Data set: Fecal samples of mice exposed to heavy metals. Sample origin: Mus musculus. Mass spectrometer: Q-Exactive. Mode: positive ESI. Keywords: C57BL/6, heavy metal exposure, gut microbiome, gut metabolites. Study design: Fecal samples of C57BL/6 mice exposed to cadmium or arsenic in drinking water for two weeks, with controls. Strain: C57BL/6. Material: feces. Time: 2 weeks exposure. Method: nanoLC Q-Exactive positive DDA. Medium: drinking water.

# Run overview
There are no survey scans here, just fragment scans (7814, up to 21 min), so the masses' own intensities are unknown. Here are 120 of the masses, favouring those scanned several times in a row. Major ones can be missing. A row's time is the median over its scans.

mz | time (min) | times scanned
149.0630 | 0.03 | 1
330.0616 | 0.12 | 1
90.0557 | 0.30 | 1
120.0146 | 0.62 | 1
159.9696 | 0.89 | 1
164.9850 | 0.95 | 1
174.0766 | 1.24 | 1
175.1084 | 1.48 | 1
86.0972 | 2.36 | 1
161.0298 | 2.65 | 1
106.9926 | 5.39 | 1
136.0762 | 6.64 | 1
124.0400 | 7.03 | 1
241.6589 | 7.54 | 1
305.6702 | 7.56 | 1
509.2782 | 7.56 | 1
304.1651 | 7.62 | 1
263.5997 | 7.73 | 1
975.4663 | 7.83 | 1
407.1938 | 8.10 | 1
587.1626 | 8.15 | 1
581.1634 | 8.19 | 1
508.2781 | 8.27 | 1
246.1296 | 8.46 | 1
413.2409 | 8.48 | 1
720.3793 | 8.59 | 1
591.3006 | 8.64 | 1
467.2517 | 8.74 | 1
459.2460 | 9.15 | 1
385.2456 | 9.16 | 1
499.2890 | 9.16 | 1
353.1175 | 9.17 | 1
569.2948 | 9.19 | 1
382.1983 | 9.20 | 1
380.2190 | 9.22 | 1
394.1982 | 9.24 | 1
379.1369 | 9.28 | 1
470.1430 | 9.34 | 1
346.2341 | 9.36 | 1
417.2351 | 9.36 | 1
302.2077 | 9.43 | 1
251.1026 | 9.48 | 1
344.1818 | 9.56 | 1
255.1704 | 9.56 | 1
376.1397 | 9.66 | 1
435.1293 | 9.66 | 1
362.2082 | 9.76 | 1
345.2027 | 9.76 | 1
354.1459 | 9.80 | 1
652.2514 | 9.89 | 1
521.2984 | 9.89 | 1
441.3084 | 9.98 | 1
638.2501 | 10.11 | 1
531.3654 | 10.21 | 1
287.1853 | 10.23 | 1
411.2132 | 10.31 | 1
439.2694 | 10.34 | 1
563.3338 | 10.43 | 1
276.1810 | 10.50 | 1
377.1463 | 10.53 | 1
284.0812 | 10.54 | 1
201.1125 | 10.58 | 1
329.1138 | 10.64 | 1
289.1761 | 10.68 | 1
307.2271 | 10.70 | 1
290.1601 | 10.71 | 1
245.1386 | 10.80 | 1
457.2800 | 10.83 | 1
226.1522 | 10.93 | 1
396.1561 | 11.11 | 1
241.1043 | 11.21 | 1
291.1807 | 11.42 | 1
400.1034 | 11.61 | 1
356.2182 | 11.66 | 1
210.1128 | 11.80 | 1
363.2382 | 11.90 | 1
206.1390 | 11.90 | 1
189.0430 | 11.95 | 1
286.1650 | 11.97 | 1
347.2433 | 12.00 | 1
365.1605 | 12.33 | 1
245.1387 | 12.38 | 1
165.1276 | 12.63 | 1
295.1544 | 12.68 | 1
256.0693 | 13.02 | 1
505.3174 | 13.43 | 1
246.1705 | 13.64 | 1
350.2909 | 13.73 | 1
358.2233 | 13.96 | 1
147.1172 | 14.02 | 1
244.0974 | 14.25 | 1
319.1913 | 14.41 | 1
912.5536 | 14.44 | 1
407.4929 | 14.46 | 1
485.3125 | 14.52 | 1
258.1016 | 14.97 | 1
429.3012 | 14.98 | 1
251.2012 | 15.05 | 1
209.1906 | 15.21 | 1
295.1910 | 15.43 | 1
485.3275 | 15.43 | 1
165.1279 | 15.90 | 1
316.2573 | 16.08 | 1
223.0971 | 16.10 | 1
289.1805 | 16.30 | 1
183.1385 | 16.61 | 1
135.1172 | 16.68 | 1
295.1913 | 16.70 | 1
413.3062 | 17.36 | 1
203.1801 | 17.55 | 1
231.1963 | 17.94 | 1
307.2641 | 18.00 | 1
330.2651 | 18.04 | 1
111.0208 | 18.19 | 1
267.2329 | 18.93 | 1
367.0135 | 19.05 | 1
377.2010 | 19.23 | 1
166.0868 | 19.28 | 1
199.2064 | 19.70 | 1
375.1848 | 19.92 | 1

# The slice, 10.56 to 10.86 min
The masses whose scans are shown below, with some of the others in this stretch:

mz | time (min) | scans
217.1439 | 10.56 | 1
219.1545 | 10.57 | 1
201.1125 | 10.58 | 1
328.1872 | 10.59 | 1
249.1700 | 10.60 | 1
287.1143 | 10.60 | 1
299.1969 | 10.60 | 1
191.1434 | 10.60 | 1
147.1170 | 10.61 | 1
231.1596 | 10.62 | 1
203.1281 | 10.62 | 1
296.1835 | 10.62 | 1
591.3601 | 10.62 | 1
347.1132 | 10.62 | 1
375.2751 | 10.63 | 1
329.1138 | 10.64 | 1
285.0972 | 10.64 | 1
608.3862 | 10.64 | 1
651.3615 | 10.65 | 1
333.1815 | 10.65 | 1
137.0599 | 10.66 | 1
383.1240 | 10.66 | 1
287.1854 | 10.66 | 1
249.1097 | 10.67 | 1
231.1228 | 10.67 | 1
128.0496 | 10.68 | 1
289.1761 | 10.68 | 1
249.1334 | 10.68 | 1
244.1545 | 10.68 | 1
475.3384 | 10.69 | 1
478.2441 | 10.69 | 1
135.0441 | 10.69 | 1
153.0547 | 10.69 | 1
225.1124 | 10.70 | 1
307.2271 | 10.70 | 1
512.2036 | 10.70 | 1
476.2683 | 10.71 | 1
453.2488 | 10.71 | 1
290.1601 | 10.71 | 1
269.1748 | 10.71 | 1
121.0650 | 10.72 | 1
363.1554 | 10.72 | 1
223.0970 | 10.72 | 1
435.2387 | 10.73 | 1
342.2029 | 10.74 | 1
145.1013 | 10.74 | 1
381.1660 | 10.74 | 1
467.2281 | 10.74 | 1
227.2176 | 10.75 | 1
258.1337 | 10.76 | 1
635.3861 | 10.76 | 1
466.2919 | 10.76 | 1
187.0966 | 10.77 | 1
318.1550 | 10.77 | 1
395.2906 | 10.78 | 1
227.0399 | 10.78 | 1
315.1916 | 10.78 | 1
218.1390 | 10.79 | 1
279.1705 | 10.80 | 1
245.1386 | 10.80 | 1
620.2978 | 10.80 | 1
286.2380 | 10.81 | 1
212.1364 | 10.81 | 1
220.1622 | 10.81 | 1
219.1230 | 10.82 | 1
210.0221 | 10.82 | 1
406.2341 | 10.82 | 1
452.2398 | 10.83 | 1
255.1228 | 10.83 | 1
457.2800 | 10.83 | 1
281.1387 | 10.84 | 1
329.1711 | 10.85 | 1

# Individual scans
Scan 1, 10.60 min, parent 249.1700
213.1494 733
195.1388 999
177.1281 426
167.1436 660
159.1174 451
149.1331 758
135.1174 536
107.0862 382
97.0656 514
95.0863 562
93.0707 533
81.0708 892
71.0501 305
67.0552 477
Ion C12H25O5+, likely [M+H]+ of C12H24O5; structure open. Estimated probability 1.00.
Structure candidates for C12H24O5 [M+H]+, most likely first: O=C(O)CCCCCCCCC(O)C(O)CO (in silico), p=0.09; O=C(O)CCCCCCCC(O)C(O)CCO (in silico), p=0.03; not listed, p=0.88
Assigned peaks: 67.0552 = C5H7+; 71.0501 = C4H7O+; 81.0708 = C6H9+; 93.0707 = C7H9+; 95.0863 = C7H11+; 97.0656 = C6H9O+; 107.0862 = C8H11+; 135.1174 = C10H15+; 149.1331 = C11H17+; 159.1174 = C12H15+; 167.1436 = C11H19O+; 177.1281 = C12H17O+; 195.1388 = C12H19O2+ (loss of 3 H2O); 213.1494 = C12H21O3+ (loss of 2 H2O)

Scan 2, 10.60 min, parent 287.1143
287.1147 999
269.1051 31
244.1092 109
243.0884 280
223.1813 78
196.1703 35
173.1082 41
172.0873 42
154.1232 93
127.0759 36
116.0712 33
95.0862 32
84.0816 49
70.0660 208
Tentatively 10-(2-hydroxyethyl)-7,8-dimethylbenzo[g]pteridine-2,4-dione, Cc1cc2nc3c(=O)[nH]c(=O)nc-3n(CCO)c2cc1C or a related isomer (C14H14N4O3, [M+H]+). Estimated probability 0.52.
Structure candidates for C14H14N4O3 [M+H]+, most likely first: 10-(2-hydroxyethyl)-7,8-dimethylbenzo[g]pteridine-2,4-dione, Cc1cc2nc3c(=O)[nH]c(=O)nc-3n(CCO)c2cc1C, p=0.38; not listed, p=0.62
Assigned peaks: 70.0660 = C4H8N+; 84.0816 = C5H10N+; 95.0862 = C7H11+; 116.0712 = C5H10NO2+; 127.0759 = C7H11O2+; 172.0873 = C10H10N3+; 173.1082 = C11H13N2+; 243.0884 = C12H11N4O2+ (loss of C2H4O); 244.1092 = C13H14N3O2+ (loss of HNCO); 269.1051 = C14H13N4O2+ (loss of H2O); 287.1147 = C14H15N4O3+ (precursor)

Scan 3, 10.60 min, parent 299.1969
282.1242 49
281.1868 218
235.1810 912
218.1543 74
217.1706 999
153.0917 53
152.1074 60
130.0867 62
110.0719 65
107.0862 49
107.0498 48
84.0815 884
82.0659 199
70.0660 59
Formula only (level 4): C15H26N2O4, [M+H]+.
Assigned peaks: 70.0660 = C4H8N+; 82.0659 = C5H8N+; 84.0815 = C5H10N+; 107.0498 = C7H7O+; 107.0862 = C8H11+; 130.0867 = C6H12NO2+; 152.1074 = C9H14NO+; 153.0917 = C9H13O2+; 217.1706 = C14H21N2+; 218.1543 = C14H20NO+; 235.1810 = C14H23N2O+ (loss of CH2O2 + H2O); 281.1868 = C15H25N2O3+ (loss of H2O)

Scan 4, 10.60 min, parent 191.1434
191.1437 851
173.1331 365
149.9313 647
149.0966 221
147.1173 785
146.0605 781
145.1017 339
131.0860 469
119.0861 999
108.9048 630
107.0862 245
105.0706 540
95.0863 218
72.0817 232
Ion formula C13H19O+; adduct and structure open. Estimated probability 1.00.
Assigned peaks: 95.0863 = C7H11+ (loss of C6H8O); 105.0706 = C8H9+ (loss of C5H10O); 107.0862 = C8H11+ (loss of C5H8O); 119.0861 = C9H11+ (loss of C4H8O); 131.0860 = C10H11+ (loss of C3H8O); 145.1017 = C11H13+ (loss of C2H6O); 147.1173 = C11H15+ (loss of C2H4O); 149.0966 = C10H13O+ (loss of C3H6); 173.1331 = C13H17+ (loss of H2O); 191.1437 = C13H19O+ (precursor)

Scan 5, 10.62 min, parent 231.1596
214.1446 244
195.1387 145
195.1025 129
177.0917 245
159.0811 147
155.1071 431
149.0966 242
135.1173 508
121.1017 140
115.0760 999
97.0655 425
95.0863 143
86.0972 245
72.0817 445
Neutral losses: 2 H2O to 195.1387. Small ions: 115.0760 C6H11O2+, 97.0655 C6H9O+, 95.0863 C7H11+, 86.0972 C5H12N+, 72.0817 C4H10N+.

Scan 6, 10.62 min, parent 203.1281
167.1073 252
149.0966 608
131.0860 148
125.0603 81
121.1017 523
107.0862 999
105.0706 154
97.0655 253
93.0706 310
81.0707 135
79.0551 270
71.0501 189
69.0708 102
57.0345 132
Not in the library, but it fragments like 10-Hydroxydecanoic acid (O=C(O)CCCCCCCCCO) offset by +13.9793 = +O -H2. Formula C10H18O4, [M+H]+. The link is tentative.
Assigned peaks: 57.0345 = C3H5O+; 69.0708 = C5H9+; 71.0501 = C4H7O+; 79.0551 = C6H7+; 81.0707 = C6H9+; 93.0706 = C7H9+; 97.0655 = C6H9O+; 107.0862 = C8H11+; 125.0603 = C7H9O2+; 149.0966 = C10H13O+ (loss of 3 H2O); 167.1073 = C10H15O2+ (loss of 2 H2O)

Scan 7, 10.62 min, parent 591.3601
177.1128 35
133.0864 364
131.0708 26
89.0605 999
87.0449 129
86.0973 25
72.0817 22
Formula C26H54O14, ion [M+H]+. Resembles HO-PEG13-OH (OCCOCCOCCOCCOCCOCCOCCOCCOCCOCCOCCOCCOCCO) but not peak for peak; possibly an isomer.
Assigned peaks: 87.0449 = C4H7O2+; 89.0605 = C4H9O2+; 131.0708 = C6H11O3+; 133.0864 = C6H13O3+; 177.1128 = C8H17O4+

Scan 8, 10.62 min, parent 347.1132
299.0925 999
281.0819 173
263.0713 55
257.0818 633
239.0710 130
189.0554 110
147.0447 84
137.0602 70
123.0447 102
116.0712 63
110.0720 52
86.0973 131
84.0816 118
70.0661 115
Small ions: 123.0447 C7H7O2+, 116.0712 C5H10NO2+, 86.0973 C5H12N+, 84.0816 C5H10N+, 70.0661 C4H8N+.

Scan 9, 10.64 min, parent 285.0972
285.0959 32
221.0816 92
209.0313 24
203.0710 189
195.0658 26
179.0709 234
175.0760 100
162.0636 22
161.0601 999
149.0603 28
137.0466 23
Ion formula C13H17O7+; adduct and structure open. Estimated probability 0.96.
Assigned peaks: 161.0601 = C10H9O2+; 175.0760 = C11H11O2+; 179.0709 = C10H11O3+; 203.0710 = C12H11O3+; 221.0816 = C12H13O4+ (loss of CH2O2 + H2O); 285.0959 = C13H17O7+ (precursor)

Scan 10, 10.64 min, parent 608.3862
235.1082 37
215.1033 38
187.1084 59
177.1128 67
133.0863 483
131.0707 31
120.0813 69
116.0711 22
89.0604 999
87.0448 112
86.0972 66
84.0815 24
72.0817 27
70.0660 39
Comes out with scan 7, and the two masses fit one molecule, C26H54O14, as [M+H]+ there and [M+NH4]+ here. Best structure, with high confidence: HO-PEG13-OH, OCCOCCOCCOCCOCCOCCOCCOCCOCCOCCOCCOCCOCCO (C26H54O14, [M+NH4]+). Estimated probability 0.95.
Structure candidates for C26H54O14 [M+NH4]+, most likely first: HO-PEG13-OH, OCCOCCOCCOCCOCCOCCOCCOCCOCCOCCOCCOCCOCCO, p=0.95; not listed, p=0.05
Assigned peaks: 87.0448 = C4H7O2+; 89.0604 = C4H9O2+ from *CCOCCO; 133.0863 = C6H13O3+ from *CCOCCOCCO; 177.1128 = C8H17O4+ from *CCOCCOCCOCCO

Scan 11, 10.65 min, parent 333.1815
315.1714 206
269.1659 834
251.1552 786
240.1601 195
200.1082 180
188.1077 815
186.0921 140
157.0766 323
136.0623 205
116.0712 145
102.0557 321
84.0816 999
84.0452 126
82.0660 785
Ion formula probably C18H25N2O4+. Estimated probability 0.63.
Assigned peaks: 82.0660 = C5H8N+; 84.0452 = C4H6NO+; 84.0816 = C5H10N+; 102.0557 = C4H8NO2+; 116.0712 = C5H10NO2+; 157.0766 = C10H9N2+; 186.0921 = C12H12NO+; 188.1077 = C12H14NO+; 200.1082 = C13H14NO+; 240.1601 = C13H22NO3+ (loss of C5H3NO); 251.1552 = C17H19N2+; 269.1659 = C17H21N2O+ (loss of CH2O2 + H2O); 315.1714 = C18H23N2O3+ (loss of H2O)

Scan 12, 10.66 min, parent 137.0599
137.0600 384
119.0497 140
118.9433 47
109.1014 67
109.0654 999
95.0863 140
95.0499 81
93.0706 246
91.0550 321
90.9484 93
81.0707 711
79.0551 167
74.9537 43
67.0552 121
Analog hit: 4-Methylcatechol | Cc1ccc(O)c(O)c1 | [M+H]+ | delta +12.0000 | +C. Formula C8H8O2, [M+H]+. Treat the relationship as a lead only.
Assigned peaks: 67.0552 = C5H7+ (loss of C3H2O2); 79.0551 = C6H7+ (loss of C2H2O2); 81.0707 = C6H9+ (loss of C2O2); 91.0550 = C7H7+ (loss of CH2O2); 93.0706 = C7H9+ (loss of CO2); 95.0499 = C6H7O+ (loss of C2H2O); 109.0654 = C7H9O+ (loss of CO); 119.0497 = C8H7O+ (loss of H2O); 137.0600 = C8H9O2+ (precursor)

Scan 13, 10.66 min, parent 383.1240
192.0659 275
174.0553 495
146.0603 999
Ion formula C20H19N2O6+; adduct and structure open. Estimated probability 0.94. Class: Indoles and derivatives.
Assigned peaks: 146.0603 = C9H8NO+; 174.0553 = C10H8NO2+; 192.0659 = C10H10NO3+

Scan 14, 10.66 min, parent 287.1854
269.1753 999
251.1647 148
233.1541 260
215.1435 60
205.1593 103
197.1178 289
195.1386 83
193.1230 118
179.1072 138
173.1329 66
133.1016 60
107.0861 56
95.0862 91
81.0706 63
Ion C15H27O5+, likely [M+H]+ of C15H26O5; structure open. Estimated probability 0.94.
Assigned peaks: 81.0706 = C6H9+; 95.0862 = C7H11+; 107.0861 = C8H11+; 133.1016 = C10H13+; 173.1329 = C13H17+; 193.1230 = C12H17O2+; 195.1386 = C12H19O2+ (loss of C3H8O3); 197.1178 = C11H17O3+ (loss of C4H10O2); 205.1593 = C14H21O+; 215.1435 = C15H19O+; 233.1541 = C15H21O2+ (loss of 3 H2O); 251.1647 = C15H23O3+ (loss of 2 H2O); 269.1753 = C15H25O4+ (loss of H2O)

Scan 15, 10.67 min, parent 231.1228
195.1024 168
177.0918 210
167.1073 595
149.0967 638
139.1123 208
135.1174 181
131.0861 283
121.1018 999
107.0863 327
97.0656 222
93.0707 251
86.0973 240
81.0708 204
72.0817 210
Formula only (level 4): C11H18O5, [M+H]+.
Assigned peaks: 81.0708 = C6H9+; 93.0707 = C7H9+; 97.0656 = C6H9O+; 107.0863 = C8H11+; 121.1018 = C9H13+; 131.0861 = C10H11+; 135.1174 = C10H15+ (loss of CH4O5); 139.1123 = C9H15O+ (loss of C2H4O4); 149.0967 = C10H13O+; 167.1073 = C10H15O2+ (loss of CH2O2 + H2O); 177.0918 = C11H13O2+ (loss of 3 H2O); 195.1024 = C11H15O3+ (loss of 2 H2O)

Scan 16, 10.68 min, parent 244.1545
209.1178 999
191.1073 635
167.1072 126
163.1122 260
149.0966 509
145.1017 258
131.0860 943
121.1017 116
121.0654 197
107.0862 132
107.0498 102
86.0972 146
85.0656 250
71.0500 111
Ion formula C12H22NO4+; adduct and structure open. Estimated probability 1.00.
Assigned peaks: 71.0500 = C4H7O+; 85.0656 = C5H9O+; 107.0498 = C7H7O+; 107.0862 = C8H11+; 121.0654 = C8H9O+; 121.1017 = C9H13+; 131.0860 = C10H11+; 145.1017 = C11H13+; 149.0966 = C10H13O+; 163.1122 = C11H15O+; 167.1072 = C10H15O2+ (loss of C2H7NO2); 191.1073 = C12H15O2+ (loss of 2 H2O + NH3); 209.1178 = C12H17O3+ (loss of H2O + NH3)

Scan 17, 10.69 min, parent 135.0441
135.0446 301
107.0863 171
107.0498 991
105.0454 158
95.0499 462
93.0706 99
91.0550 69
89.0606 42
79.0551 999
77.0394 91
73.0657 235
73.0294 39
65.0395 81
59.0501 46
Ion formula C8H7O2+; adduct and structure open. Estimated probability 1.00.
Assigned peaks: 65.0395 = C5H5+ (loss of C3H2O2); 77.0394 = C6H5+ (loss of C2H2O2); 79.0551 = C6H7+ (loss of C2O2); 91.0550 = C7H7+ (loss of CO2); 107.0498 = C7H7O+ (loss of CO); 135.0446 = C8H7O2+ (precursor)

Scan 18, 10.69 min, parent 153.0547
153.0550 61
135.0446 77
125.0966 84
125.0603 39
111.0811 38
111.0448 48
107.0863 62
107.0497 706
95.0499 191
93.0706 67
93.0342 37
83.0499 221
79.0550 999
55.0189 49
Ion formula C8H9O3+; adduct and structure open. Estimated probability 1.00.
Assigned peaks: 55.0189 = C3H3O+ (loss of C5H6O2); 79.0550 = C6H7+ (loss of C2H2O3); 83.0499 = C5H7O+ (loss of C3H2O2); 95.0499 = C6H7O+ (loss of C2H2O2); 107.0497 = C7H7O+ (loss of CH2O2); 111.0448 = C6H7O2+ (loss of C2H2O); 135.0446 = C8H7O2+ (loss of H2O); 153.0550 = C8H9O3+ (precursor)

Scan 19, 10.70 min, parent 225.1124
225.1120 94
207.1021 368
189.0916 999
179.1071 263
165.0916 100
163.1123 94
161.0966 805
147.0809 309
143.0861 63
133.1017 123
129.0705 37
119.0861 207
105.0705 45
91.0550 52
Ion C12H17O4+, likely [M+H]+ of C12H16O4; structure open. Estimated probability 0.75.
Assigned peaks: 91.0550 = C7H7+; 105.0705 = C8H9+; 119.0861 = C9H11+; 133.1017 = C10H13+ (loss of C2H4O4); 143.0861 = C11H11+; 147.0809 = C10H11O+ (loss of C2H6O3); 161.0966 = C11H13O+ (loss of CH2O2 + H2O); 163.1123 = C11H15O+ (loss of CH2O3); 165.0916 = C10H13O2+ (loss of C2H4O2); 179.1071 = C11H15O2+ (loss of CH2O2); 189.0916 = C12H13O2+ (loss of 2 H2O); 207.1021 = C12H15O3+ (loss of H2O); 225.1120 = C12H17O4+ (precursor)

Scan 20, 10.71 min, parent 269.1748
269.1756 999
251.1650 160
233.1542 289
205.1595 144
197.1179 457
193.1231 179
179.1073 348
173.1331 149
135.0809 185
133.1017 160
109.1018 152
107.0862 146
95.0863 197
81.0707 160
Ion formula C15H25O4+; adduct and structure open. Estimated probability 1.00.
Assigned peaks: 81.0707 = C6H9+; 95.0863 = C7H11+; 107.0862 = C8H11+; 109.1018 = C8H13+; 133.1017 = C10H13+; 135.0809 = C9H11O+; 173.1331 = C13H17+; 179.1073 = C11H15O2+ (loss of C4H10O2); 193.1231 = C12H17O2+ (loss of C3H8O2); 197.1179 = C11H17O3+ (loss of C4H8O); 205.1595 = C14H21O+ (loss of CH2O2 + H2O); 233.1542 = C15H21O2+ (loss of 2 H2O); 251.1650 = C15H23O3+ (loss of H2O); 269.1756 = C15H25O4+ (precursor)

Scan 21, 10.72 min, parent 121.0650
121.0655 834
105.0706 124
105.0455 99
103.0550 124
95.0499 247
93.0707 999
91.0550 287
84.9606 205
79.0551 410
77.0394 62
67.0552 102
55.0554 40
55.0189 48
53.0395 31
Ion formula C8H9O+; adduct and structure open. Possibly formed in the source. Estimated probability 1.00.
Assigned peaks: 55.0189 = C3H3O+ (loss of C5H6); 67.0552 = C5H7+ (loss of C3H2O); 77.0394 = C6H5+ (loss of C2H4O); 79.0551 = C6H7+ (loss of C2H2O); 91.0550 = C7H7+ (loss of CH2O); 93.0707 = C7H9+ (loss of CO); 95.0499 = C6H7O+ (loss of C2H2); 103.0550 = C8H7+ (loss of H2O); 121.0655 = C8H9O+ (precursor)

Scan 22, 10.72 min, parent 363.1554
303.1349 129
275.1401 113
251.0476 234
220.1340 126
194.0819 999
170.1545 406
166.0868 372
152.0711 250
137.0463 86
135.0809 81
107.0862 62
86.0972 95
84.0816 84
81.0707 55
Formula only (level 4): ion C18H23N2O6+; adduct uncertain.
Assigned peaks: 81.0707 = C6H9+; 84.0816 = C5H10N+; 86.0972 = C5H12N+; 107.0862 = C8H11+; 135.0809 = C9H11O+; 152.0711 = C8H10NO2+; 166.0868 = C9H12NO2+; 194.0819 = C10H12NO3+; 220.1340 = C13H18NO2+; 275.1401 = C15H19N2O3+ (loss of C3H4O3); 303.1349 = C16H19N2O4+ (loss of C2H4O2)

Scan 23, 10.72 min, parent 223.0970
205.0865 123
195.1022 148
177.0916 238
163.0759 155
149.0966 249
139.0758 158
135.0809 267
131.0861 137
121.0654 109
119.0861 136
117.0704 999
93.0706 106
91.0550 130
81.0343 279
Ion formula C12H15O4+; adduct and structure open. Estimated probability 1.00.
Assigned peaks: 81.0343 = C5H5O+; 91.0550 = C7H7+; 93.0706 = C7H9+; 117.0704 = C9H9+; 119.0861 = C9H11+; 121.0654 = C8H9O+; 131.0861 = C10H11+ (loss of C2H4O4); 135.0809 = C9H11O+ (loss of C3H4O3); 139.0758 = C8H11O2+ (loss of C4H4O2); 149.0966 = C10H13O+ (loss of C2H2O3); 163.0759 = C10H11O2+ (loss of C2H4O2); 177.0916 = C11H13O2+ (loss of CH2O2); 195.1022 = C11H15O3+ (loss of CO); 205.0865 = C12H13O3+ (loss of H2O)

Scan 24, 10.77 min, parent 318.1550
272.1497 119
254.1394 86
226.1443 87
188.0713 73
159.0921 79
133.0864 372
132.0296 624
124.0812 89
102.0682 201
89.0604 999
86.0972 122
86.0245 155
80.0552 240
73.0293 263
Ion C14H24NO7+, likely [M+H]+ of C14H23NO7; structure open. Estimated probability 0.96. Class: Carboxylic acids and derivatives.
Assigned peaks: 73.0293 = C3H5O2+; 86.0245 = C3H4NO2+; 86.0972 = C5H12N+; 89.0604 = C4H9O2+; 132.0296 = C4H6NO4+; 133.0864 = C6H13O3+; 188.0713 = C11H10NO2+; 226.1443 = C12H20NO3+ (loss of C2H4O4); 254.1394 = C13H20NO4+ (loss of CH2O2 + H2O); 272.1497 = C13H22NO5+ (loss of CH2O2)

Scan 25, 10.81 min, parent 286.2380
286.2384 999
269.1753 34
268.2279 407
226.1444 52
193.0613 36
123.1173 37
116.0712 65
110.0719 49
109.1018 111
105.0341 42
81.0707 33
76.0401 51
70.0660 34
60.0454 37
Ion formula C16H32NO3+; adduct and structure open. Estimated probability 0.96.
Assigned peaks: 60.0454 = C2H6NO+; 70.0660 = C4H8N+; 76.0401 = C2H6NO2+; 81.0707 = C6H9+; 105.0341 = C7H5O+; 109.1018 = C8H13+; 116.0712 = C5H10NO2+; 123.1173 = C9H15+; 268.2279 = C16H30NO2+ (loss of H2O); 286.2384 = C16H32NO3+ (precursor)

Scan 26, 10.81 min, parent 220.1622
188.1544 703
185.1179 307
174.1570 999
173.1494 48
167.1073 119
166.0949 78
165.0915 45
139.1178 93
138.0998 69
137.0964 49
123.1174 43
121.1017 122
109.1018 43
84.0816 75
Neutral losses: CH2O2 to 174.1570.

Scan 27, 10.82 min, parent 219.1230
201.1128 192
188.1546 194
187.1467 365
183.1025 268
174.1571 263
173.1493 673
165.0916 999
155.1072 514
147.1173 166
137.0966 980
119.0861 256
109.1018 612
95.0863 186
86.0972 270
Neutral losses: H2O to 201.1128, 2 H2O to 183.1025, 3 H2O to 165.0916, CH2O2 + H2O to 155.1072. Small ions: 109.1018 C8H13+, 95.0863 C7H11+, 86.0972 C5H12N+.

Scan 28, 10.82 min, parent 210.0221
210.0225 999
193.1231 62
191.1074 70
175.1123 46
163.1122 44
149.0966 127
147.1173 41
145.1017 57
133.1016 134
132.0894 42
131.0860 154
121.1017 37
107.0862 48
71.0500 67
No confident match or formula.

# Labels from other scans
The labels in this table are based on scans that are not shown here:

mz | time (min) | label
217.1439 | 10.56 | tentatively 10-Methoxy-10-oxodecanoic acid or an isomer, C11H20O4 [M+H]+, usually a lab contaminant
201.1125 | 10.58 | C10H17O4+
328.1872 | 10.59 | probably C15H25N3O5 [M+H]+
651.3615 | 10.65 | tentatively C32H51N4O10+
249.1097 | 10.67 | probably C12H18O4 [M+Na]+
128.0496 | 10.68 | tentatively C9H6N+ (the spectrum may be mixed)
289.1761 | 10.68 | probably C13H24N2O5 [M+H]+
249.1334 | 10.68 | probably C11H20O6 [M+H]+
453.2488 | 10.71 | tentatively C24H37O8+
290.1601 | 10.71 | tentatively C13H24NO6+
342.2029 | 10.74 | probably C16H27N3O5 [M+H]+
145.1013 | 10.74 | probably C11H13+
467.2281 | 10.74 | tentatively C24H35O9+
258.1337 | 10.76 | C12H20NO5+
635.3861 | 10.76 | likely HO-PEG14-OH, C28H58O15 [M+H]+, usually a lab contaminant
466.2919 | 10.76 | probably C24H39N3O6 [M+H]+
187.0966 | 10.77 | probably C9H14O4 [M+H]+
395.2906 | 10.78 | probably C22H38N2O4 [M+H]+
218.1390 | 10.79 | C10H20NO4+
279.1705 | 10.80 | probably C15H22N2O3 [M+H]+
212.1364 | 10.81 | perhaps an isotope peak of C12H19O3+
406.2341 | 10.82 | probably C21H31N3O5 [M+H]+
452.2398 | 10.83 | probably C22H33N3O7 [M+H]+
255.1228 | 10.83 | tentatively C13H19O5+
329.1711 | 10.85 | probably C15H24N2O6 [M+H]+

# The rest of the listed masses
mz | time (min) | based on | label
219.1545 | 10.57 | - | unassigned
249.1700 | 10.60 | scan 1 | probably C12H24O5 [M+H]+
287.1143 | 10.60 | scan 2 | tentatively 10-(2-hydroxyethyl)-7,8-dimethylbenzo[g]pteridine-2,4-dione or an isomer, C14H14N4O3 [M+H]+
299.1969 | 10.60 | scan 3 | probably C15H26N2O4 [M+H]+
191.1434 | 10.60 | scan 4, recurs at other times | C13H19O+ (perhaps background, or a peak's tail)
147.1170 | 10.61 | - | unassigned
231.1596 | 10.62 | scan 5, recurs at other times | unassigned (perhaps background, or a peak's tail)
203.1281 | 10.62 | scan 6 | probably C10H18O4 [M+H]+
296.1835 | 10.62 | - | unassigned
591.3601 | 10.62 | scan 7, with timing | probably [M+H]+ of the molecule that gives 608.3862 (HO-PEG13-OH), usually a lab contaminant
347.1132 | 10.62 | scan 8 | unassigned
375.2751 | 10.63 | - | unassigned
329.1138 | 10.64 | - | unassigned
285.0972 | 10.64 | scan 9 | C13H17O7+
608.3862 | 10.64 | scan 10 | HO-PEG13-OH, C26H54O14 [M+NH4]+, usually a lab contaminant
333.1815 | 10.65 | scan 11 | tentatively C18H25N2O4+
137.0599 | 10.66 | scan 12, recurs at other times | probably C8H8O2 [M+H]+ (perhaps background, or a peak's tail)
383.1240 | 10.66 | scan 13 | C20H19N2O6+
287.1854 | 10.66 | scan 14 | probably C15H26O5 [M+H]+
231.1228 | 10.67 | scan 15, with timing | probably [M+H-H2O]+ of the molecule that gives 249.1334 (C11H20O6)
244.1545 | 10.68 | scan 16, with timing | probably [M+NH4]+ of the molecule that gives 249.1097 (C12H18O4)
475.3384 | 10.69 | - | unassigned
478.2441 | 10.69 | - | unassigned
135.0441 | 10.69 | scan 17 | C8H7O2+
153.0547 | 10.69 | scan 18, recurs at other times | C8H9O3+ (perhaps background, or a peak's tail)
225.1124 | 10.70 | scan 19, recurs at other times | probably C12H16O4 [M+H]+ (perhaps background, or a peak's tail)
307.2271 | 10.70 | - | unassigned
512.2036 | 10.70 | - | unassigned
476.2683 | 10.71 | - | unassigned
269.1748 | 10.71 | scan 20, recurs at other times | C15H25O4+ (perhaps background, or a peak's tail)
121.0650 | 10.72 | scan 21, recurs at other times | C8H9O+ (perhaps background, or a peak's tail)
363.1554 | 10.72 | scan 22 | C18H23N2O6+
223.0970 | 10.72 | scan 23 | C12H15O4+
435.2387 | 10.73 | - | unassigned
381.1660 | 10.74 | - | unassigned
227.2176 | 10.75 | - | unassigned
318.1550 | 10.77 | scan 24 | probably C14H23NO7 [M+H]+
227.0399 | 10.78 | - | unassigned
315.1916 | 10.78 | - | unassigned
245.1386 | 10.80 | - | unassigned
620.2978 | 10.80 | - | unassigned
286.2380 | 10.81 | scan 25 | C16H32NO3+
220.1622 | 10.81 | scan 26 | unassigned
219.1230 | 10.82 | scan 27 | unassigned
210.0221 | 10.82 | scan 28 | unassigned
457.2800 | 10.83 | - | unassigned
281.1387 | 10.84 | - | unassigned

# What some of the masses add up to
- At 10.64 min, 2 masses probably come from one molecule, HO-PEG13-OH (C26H54O14), usually a lab contaminant: 608.3862 [M+NH4]+ and 591.3601 [M+H]+.
- At 10.67 min, 2 masses probably come from one molecule, C12H18O4: 249.1097 [M+Na]+ and 244.1545 [M+NH4]+.
- At 10.68 min, 2 masses probably come from one molecule, C11H20O6: 249.1334 [M+H]+ and 231.1228 [M+H-H2O]+.